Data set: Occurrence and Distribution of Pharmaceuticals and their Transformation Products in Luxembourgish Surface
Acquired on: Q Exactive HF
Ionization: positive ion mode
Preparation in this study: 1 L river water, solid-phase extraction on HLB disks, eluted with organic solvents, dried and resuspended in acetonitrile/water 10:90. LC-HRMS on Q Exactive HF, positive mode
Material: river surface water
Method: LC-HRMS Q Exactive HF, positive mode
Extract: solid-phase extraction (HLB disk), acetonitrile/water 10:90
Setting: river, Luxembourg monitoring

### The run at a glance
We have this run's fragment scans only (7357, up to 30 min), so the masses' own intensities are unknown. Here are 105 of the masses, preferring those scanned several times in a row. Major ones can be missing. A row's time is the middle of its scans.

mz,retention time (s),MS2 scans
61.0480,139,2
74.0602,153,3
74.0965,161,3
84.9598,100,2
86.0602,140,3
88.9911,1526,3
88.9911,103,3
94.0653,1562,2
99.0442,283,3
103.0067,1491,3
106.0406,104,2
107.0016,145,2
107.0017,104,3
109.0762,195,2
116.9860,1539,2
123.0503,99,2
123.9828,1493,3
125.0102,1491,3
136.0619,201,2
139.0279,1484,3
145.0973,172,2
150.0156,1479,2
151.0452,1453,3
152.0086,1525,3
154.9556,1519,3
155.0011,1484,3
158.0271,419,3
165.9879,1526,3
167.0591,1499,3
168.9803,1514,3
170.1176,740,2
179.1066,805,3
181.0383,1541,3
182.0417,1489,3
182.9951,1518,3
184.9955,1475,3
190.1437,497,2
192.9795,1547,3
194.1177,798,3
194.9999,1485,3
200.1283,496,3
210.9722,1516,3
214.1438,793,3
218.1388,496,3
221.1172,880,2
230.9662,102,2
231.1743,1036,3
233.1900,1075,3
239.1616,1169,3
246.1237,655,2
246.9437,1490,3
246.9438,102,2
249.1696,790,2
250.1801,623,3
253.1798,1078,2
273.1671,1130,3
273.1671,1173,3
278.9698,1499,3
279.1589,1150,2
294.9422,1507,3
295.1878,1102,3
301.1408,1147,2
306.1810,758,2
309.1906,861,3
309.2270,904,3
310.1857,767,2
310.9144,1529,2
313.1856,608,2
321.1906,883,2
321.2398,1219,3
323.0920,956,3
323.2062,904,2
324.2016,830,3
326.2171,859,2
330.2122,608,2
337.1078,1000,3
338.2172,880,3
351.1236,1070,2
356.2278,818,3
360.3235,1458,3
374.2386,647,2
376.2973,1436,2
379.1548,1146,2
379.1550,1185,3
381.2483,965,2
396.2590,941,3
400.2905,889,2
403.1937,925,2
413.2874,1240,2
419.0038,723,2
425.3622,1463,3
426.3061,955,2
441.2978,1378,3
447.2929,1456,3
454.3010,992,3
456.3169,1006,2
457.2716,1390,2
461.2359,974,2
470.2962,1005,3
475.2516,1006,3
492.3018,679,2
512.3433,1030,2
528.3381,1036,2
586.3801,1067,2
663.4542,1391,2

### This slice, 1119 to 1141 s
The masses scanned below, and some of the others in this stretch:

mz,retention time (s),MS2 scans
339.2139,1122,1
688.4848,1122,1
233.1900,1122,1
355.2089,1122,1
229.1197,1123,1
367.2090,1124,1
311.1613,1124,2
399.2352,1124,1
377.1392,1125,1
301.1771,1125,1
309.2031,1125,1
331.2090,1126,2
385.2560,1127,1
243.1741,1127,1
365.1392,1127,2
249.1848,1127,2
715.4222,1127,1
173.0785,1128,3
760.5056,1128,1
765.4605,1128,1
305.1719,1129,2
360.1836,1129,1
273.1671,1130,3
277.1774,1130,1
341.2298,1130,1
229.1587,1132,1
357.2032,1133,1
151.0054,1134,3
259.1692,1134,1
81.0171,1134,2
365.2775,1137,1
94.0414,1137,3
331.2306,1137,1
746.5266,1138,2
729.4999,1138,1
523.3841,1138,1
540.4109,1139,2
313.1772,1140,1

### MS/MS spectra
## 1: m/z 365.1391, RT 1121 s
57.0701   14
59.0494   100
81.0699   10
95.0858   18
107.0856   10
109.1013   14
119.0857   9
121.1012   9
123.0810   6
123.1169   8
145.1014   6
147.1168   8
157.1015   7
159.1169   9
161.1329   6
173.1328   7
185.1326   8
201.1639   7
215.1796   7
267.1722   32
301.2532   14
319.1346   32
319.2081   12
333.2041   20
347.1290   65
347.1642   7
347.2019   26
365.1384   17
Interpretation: Formula only (level 4): ion C22H21O5+; adduct uncertain.
Peak formulas, by exact mass:
365.1384: C22H21O5+ (precursor)
347.1290: C22H19O4+ (H2O lost)
319.1346: C21H19O3+ (CH2O2 lost)
185.1326: C14H17+
159.1169: C12H15+
157.1015: C12H13+
147.1168: C11H15+
145.1014: C11H13+
123.0810: C8H11O+
121.1012: C9H13+
119.0857: C9H11+
109.1013: C8H13+
107.0856: C8H11+
95.0858: C7H11+
81.0699: C6H9+
59.0494: C3H7O+
57.0701: C4H9+

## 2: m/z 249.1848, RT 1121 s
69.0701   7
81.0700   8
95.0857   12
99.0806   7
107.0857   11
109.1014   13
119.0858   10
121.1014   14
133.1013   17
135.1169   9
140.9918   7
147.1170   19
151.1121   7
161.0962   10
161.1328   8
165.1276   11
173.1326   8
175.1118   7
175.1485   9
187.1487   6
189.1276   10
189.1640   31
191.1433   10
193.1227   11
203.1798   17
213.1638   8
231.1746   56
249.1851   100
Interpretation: Ion C16H25O2+, likely [M+H]+ of C16H24O2; structure open. (p = 0.78).
Peak formulas, by exact mass:
249.1851: C16H25O2+ (precursor)
231.1746: C16H23O+ (H2O lost)
213.1638: C16H21+ (2 H2O lost)
203.1798: C15H23+ (CH2O2 lost)
193.1227: C12H17O2+ (C4H8 lost)
191.1433: C13H19O+ (C3H6O lost)
189.1640: C14H21+ (C2H4O2 lost)
189.1276: C13H17O+ (C3H8O lost)
187.1487: C14H19+ (C2H6O2 lost)
175.1485: C13H19+ (C3H6O2 lost)
175.1118: C12H15O+ (C4H10O lost)
173.1326: C13H17+ (C3H8O2 lost)
165.1276: C11H17O+ (C5H8O lost)
161.1328: C12H17+ (C4H8O2 lost)
161.0962: C11H13O+ (C5H12O lost)
151.1121: C10H15O+ (C6H10O lost)
147.1170: C11H15+
135.1169: C10H15+
133.1013: C10H13+
121.1014: C9H13+
119.0858: C9H11+
109.1014: C8H13+
107.0857: C8H11+
99.0806: C6H11O+
95.0857: C7H11+
81.0700: C6H9+
69.0701: C5H9+

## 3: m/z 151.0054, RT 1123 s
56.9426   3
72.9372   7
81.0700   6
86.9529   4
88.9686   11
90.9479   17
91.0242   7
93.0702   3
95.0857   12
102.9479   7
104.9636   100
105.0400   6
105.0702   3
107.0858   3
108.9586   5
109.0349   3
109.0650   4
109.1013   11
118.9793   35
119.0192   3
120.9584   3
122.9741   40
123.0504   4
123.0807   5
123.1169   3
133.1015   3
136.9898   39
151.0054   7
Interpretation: Likely inorganic or metal-containing ion. (p = 0.80)

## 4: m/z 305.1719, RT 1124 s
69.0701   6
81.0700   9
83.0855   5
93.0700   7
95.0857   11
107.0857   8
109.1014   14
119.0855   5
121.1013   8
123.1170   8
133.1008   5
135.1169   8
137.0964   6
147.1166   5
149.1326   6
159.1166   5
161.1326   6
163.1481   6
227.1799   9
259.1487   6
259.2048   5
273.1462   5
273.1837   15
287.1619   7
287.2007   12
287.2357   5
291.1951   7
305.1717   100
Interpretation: Ion formula probably C16H26NaO4+. (p = 0.59).
Peak formulas, by exact mass:
305.1717: C16H26NaO4+ (precursor)
287.1619: C16H24NaO3+ (H2O lost)
273.1462: C15H22NaO3+ (CH4O lost)
163.1481: C12H19+
161.1326: C12H17+
159.1166: C12H15+
149.1326: C11H17+
147.1166: C11H15+
137.0964: C9H13O+
135.1169: C10H15+
133.1008: C10H13+
123.1170: C9H15+
121.1013: C9H13+
119.0855: C9H11+
109.1014: C8H13+
107.0857: C8H11+
95.0857: C7H11+
93.0700: C7H9+
83.0855: C6H11+
81.0700: C6H9+
69.0701: C5H9+

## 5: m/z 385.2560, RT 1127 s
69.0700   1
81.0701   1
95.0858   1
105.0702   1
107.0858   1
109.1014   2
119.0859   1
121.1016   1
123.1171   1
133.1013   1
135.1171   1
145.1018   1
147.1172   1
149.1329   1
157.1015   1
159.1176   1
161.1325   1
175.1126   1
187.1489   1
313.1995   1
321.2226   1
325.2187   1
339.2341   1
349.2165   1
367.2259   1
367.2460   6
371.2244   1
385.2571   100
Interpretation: Ion C19H38NaO6+, likely [M+Na]+ of C19H38O6; structure open. (p = 0.78).
Peak formulas, by exact mass:
385.2571: C19H38NaO6+ (precursor)
367.2460: C19H36NaO5+ (H2O lost)
313.1995: C15H30NaO5+ (C4H8O lost)
187.1489: C14H19+
175.1126: C12H15O+
161.1325: C12H17+
159.1176: C12H15+
157.1015: C12H13+
149.1329: C11H17+
147.1172: C11H15+
145.1018: C11H13+
135.1171: C10H15+
133.1013: C10H13+
123.1171: C9H15+
121.1016: C9H13+
119.0859: C9H11+
109.1014: C8H13+
107.0858: C8H11+
105.0702: C8H9+
95.0858: C7H11+
81.0701: C6H9+
69.0700: C5H9+

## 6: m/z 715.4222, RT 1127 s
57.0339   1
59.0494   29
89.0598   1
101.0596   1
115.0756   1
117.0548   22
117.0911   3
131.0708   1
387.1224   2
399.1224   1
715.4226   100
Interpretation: Fragments with one fitting formula: 117.0911 C6H13O2+, 117.0548 C5H9O3+, 59.0494 C3H7O+. Formula candidates: C44H59O8+ 0.23; C32H63N2O15+ 0.19. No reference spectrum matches.

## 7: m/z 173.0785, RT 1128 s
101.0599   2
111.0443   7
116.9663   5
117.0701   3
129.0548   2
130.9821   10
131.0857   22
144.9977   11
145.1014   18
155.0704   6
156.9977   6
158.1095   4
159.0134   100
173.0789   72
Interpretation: Ion formula probably C6H14NaO4+. This ion alone may not settle the call.

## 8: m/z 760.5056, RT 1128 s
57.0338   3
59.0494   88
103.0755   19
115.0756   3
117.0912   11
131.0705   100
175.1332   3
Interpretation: Fragments with one fitting formula: 131.0705 C6H11O3+, 117.0912 C6H13O2+, 103.0755 C5H11O2+, 59.0494 C3H7O+. No confident formula. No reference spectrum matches.

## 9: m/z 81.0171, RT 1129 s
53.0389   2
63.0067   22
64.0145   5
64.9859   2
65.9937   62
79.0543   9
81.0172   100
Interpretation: Mass differences fit H2O to 63.0067. No confident formula. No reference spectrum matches.

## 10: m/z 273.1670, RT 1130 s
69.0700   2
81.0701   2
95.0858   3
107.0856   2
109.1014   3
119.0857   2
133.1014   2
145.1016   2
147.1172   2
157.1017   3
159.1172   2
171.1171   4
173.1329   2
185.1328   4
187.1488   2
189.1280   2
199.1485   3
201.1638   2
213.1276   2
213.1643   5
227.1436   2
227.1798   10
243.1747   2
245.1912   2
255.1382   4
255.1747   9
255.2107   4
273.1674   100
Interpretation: Fragments with one fitting formula: 173.1329 C13H17+, 171.1171 C13H15+, 159.1172 C12H15+, 157.1017 C12H13+, 147.1172 C11H15+, 145.1016 C11H13+, 133.1014 C10H13+, 119.0857 C9H11+, 109.1014 C8H13+, 107.0856 C8H11+, 95.0858 C7H11+, 81.0701 C6H9+, 69.0700 C5H9+. No confident formula. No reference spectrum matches.

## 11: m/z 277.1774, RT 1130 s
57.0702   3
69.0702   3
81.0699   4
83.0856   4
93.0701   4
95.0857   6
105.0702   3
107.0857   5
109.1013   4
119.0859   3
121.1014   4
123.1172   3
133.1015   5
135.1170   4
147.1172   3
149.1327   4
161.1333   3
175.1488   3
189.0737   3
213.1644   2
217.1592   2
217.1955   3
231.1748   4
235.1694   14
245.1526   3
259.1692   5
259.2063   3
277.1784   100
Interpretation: Ion C15H26NaO3+, likely [M+Na]+ of C15H26O3; structure open. (p = 0.96).
Peak formulas, by exact mass:
277.1784: C15H26NaO3+ (precursor)
245.1526: C14H22NaO2+ (CH4O lost)
235.1694: C15H23O2+
217.1592: C15H21O+
175.1488: C13H19+
161.1333: C12H17+
149.1327: C11H17+
147.1172: C11H15+
135.1170: C10H15+
133.1015: C10H13+
123.1172: C9H15+
121.1014: C9H13+
119.0859: C9H11+
109.1013: C8H13+
107.0857: C8H11+
105.0702: C8H9+
95.0857: C7H11+
93.0701: C7H9+
83.0856: C6H11+
81.0699: C6H9+
69.0702: C5H9+
57.0702: C4H9+

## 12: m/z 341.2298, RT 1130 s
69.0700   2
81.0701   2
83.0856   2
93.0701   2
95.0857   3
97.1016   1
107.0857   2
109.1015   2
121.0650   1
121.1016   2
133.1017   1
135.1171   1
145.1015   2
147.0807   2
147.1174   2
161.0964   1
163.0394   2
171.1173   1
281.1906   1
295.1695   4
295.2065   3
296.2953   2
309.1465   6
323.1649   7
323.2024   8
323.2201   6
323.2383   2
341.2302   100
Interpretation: Mass differences fit H2O to 323.2201. Fragments with one fitting formula: 171.1173 C13H15+, 147.1174 C11H15+, 145.1015 C11H13+, 135.1171 C10H15+, 133.1017 C10H13+, 121.1016 C9H13+, 121.0650 C8H9O+, 109.1015 C8H13+, 107.0857 C8H11+, 97.1016 C7H13+, 95.0857 C7H11+, 93.0701 C7H9+, 83.0856 C6H11+, 81.0701 C6H9+, 69.0700 C5H9+. No confident formula. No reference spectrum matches.

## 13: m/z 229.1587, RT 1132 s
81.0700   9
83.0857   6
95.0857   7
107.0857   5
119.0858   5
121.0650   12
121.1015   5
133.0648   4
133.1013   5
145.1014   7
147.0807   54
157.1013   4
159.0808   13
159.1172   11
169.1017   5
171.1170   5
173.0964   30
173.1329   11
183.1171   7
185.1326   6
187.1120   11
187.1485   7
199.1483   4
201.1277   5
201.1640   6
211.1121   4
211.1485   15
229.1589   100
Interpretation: The ion is C16H21O+. (p = 1.00).
Peak formulas, by exact mass:
229.1589: C16H21O+ (precursor)
211.1485: C16H19+ (H2O lost)
201.1640: C15H21+ (CO lost)
201.1277: C14H17O+ (C2H4 lost)
199.1483: C15H19+ (CH2O lost)
187.1485: C14H19+ (C2H2O lost)
187.1120: C13H15O+ (C3H6 lost)
185.1326: C14H17+ (C2H4O lost)
183.1171: C14H15+ (C2H6O lost)
173.1329: C13H17+ (C3H4O lost)
173.0964: C12H13O+ (C4H8 lost)
171.1170: C13H15+ (C3H6O lost)
169.1017: C13H13+ (C3H8O lost)
159.1172: C12H15+ (C4H6O lost)
159.0808: C11H11O+ (C5H10 lost)
157.1013: C12H13+ (C4H8O lost)
147.0807: C10H11O+ (C6H10 lost)
145.1014: C11H13+ (C5H8O lost)
133.1013: C10H13+ (C6H8O lost)
133.0648: C9H9O+ (C7H12 lost)
121.1015: C9H13+
121.0650: C8H9O+
119.0858: C9H11+
107.0857: C8H11+
95.0857: C7H11+
83.0857: C6H11+
81.0700: C6H9+

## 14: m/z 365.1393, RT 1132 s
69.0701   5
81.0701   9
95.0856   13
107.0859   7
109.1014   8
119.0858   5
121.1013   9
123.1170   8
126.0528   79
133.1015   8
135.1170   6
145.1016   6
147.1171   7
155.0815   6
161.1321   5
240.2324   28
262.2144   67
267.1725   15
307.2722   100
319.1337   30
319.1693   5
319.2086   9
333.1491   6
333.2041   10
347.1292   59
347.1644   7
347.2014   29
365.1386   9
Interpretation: Mass differences fit H2O to 347.1292, CH2O2 to 319.1337. Fragments with one fitting formula: 161.1321 C12H17+, 147.1171 C11H15+, 145.1016 C11H13+, 135.1170 C10H15+, 133.1015 C10H13+, 123.1170 C9H15+, 121.1013 C9H13+, 109.1014 C8H13+, 107.0859 C8H11+, 95.0856 C7H11+, 81.0701 C6H9+, 69.0701 C5H9+. No confident formula. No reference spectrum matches.

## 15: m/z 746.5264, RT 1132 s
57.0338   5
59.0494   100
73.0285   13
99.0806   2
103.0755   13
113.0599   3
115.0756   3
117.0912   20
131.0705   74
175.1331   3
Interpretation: [M+NH4]+ of C36H72O14; best candidate, uncertain: CC(O)COC(C)COC(C)COC(C)COC(C)COC(C)COC(C)COC(C)COC(C)COC(C)COC(C)COCCC(=O)O. (p = 0.66).
Peak formulas, by exact mass:
131.0705: C6H11O3+
117.0912: C6H13O2+
103.0755: C5H11O2+
73.0285: C3H5O2+
59.0494: C3H7O+
57.0338: C3H5O+
Ranked candidates for C36H72O14 [M+NH4]+:
0.66 CC(O)COC(C)COC(C)COC(C)COC(C)COC(C)COC(C)COC(C)COC(C)COC(C)COC(C)COCCC(=O)O
0.34 not listed

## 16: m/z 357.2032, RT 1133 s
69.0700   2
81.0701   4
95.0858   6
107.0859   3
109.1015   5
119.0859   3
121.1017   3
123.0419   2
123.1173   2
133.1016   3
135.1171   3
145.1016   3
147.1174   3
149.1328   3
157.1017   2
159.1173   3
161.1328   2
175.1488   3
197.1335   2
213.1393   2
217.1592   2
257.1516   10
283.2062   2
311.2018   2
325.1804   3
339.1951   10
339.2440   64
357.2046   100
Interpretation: Ion C20H30NaO4+, likely [M+Na]+ of C20H30O4; structure open.

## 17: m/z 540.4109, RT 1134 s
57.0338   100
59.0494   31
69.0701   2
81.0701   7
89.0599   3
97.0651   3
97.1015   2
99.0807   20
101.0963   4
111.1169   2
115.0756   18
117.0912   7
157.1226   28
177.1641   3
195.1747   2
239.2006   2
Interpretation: Ion C27H58NO9+, likely [M+NH4]+ of C27H54O9; structure open. (p = 0.89). Likely class: Organooxygen compounds.
Peak formulas, by exact mass:
157.1226: C9H17O2+
117.0912: C6H13O2+
115.0756: C6H11O2+
99.0807: C6H11O+
81.0701: C6H9+
59.0494: C3H7O+
57.0338: C3H5O+
Ranked candidates for C27H54O9 [M+NH4]+:
0.19 C=CCOCC(C)OCC(C)OCC(C)OCC(C)OCC(C)OCC(C)OCC(C)OCC(C)O (in silico)
0.03 C=CCOC(C)COC(C)COC(C)COC(C)COC(C)COC(C)COC(C)COC(C)CO (in silico)
0.78 not listed

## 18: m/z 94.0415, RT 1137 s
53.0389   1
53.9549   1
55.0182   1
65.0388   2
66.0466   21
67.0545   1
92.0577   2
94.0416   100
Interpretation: Mass differences fit CO to 66.0466. Fragments with one fitting formula: 65.0388 C5H5+. No confident formula. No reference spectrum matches.

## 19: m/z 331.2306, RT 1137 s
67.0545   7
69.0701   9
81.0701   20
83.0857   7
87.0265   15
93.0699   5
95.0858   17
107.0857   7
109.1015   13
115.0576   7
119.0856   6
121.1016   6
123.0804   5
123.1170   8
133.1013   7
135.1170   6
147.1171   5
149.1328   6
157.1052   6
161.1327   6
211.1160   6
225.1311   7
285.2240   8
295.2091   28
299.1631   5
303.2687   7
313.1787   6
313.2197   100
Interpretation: Ion C18H35O3S+, likely [M+H]+ of C18H34O3S; structure open. (p = 0.79).
Peak formulas, by exact mass:
313.2197: C18H33O2S+ (H2O lost)
295.2091: C18H31OS+ (2 H2O lost)
285.2240: C17H33OS+ (CH2O2 lost)
161.1327: C12H17+
157.1052: C9H17S+
149.1328: C11H17+
147.1171: C11H15+
135.1170: C10H15+
133.1013: C10H13+
123.1170: C9H15+
123.0804: C8H11O+
121.1016: C9H13+
119.0856: C9H11+
115.0576: C6H11S+
109.1015: C8H13+
107.0857: C8H11+
95.0858: C7H11+
93.0699: C7H9+
87.0265: C4H7S+
83.0857: C6H11+
81.0701: C6H9+
69.0701: C5H9+
67.0545: C5H7+
Ranked candidates for C18H34O3S [M+H]+:
0.07 O=C(O)CCCCCCCC1CCC(CCCCCCO)S1 (in silico)
0.04 8-[3-[(2R)-2-hydroxyoctyl]thiiran-2-yl]octanoic acid, CCCCCCC(O)CC1SC1CCCCCCCC(=O)O
0.89 not listed

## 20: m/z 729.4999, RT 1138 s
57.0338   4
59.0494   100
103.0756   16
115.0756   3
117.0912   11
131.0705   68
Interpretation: Comes out with scan 15, and together they fit one molecule, C36H72O14, as [M+NH4]+ there and [M+H]+ here. So this ion is probably C36H73O14+.
Peak formulas, by exact mass:
131.0705: C6H11O3+
117.0912: C6H13O2+
103.0756: C5H11O2+
59.0494: C3H7O+

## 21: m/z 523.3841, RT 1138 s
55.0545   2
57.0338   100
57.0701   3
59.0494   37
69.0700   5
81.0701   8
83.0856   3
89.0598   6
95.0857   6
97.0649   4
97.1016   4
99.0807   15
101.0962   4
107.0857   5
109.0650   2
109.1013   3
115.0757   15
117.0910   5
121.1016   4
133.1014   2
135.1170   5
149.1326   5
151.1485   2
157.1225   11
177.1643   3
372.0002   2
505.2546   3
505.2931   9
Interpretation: Appears at about the same time as scan 17, and together they fit one molecule, C27H54O9, as [M+NH4]+ there and [M+H]+ here. So this ion is probably C27H55O9+.
Peak formulas, by exact mass:
157.1225: C9H17O2+
149.1326: C11H17+
135.1170: C10H15+
121.1016: C9H13+
117.0910: C6H13O2+
115.0757: C6H11O2+
107.0857: C8H11+
101.0962: C6H13O+
99.0807: C6H11O+
97.1016: C7H13+
95.0857: C7H11+
89.0598: C4H9O2+
81.0701: C6H9+
69.0700: C5H9+
59.0494: C3H7O+
57.0338: C3H5O+

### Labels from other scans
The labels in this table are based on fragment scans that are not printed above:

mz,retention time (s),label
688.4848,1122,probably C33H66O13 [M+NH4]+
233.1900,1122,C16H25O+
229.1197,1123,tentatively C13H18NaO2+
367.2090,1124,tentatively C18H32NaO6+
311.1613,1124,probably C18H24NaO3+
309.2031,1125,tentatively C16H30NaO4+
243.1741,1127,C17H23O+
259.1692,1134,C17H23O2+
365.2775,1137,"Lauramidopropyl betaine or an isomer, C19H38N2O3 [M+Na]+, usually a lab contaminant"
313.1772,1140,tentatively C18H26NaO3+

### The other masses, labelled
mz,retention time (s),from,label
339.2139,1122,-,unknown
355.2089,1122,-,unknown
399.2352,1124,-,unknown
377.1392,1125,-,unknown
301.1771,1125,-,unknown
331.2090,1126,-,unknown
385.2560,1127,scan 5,probably C19H38O6 [M+Na]+
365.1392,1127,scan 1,C22H21O5+
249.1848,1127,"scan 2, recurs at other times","probably C16H24O2 [M+H]+ (perhaps background, or a peak's tail)"
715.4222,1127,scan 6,unknown
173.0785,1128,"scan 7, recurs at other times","tentatively C6H14NaO4+ (perhaps background, or a peak's tail)"
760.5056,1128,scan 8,unknown
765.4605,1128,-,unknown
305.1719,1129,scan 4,tentatively C16H26NaO4+
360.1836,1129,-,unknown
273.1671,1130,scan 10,unknown
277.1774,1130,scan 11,probably C15H26O3 [M+Na]+
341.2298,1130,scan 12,unknown
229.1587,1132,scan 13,C16H21O+
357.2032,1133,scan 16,probably C20H30O4 [M+Na]+
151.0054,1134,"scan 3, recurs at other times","probably an inorganic or metal-containing ion (perhaps background, or a peak's tail)"
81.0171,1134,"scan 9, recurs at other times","unknown (perhaps background, or a peak's tail)"
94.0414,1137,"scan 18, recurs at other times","unknown (perhaps background, or a peak's tail)"
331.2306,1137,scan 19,probably C18H34O3S [M+H]+
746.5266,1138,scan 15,"tentatively CC(O)COC(C)COC(C)COC(C)COC(C)COC(C)COC(C)COC(C)COC(C)COC(C)COC(C)COCCC(=O)O, C36H72O14 [M+NH4]+, usually a lab contaminant"
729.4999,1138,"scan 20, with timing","probably [M+H]+ of the molecule that gives 746.5266 (C36H72O14), usually a lab contaminant"
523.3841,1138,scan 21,probably C27H54O9 [M+H]+
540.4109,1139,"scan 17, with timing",probably [M+NH4]+ of the molecule that gives 523.3841 (C27H54O9)

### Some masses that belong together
- At 1138 s, 2 masses probably come from one molecule, tentatively CC(O)COC(C)COC(C)COC(C)COC(C)COC(C)COC(C)COC(C)COC(C)COC(C)COC(C)COCCC(=O)O (C36H72O14), usually a lab contaminant: 746.5266 [M+NH4]+ and 729.4999 [M+H]+.
- At 1138 s, 2 masses probably come from one molecule, C27H54O9: 523.3841 [M+H]+ and 540.4109 [M+NH4]+.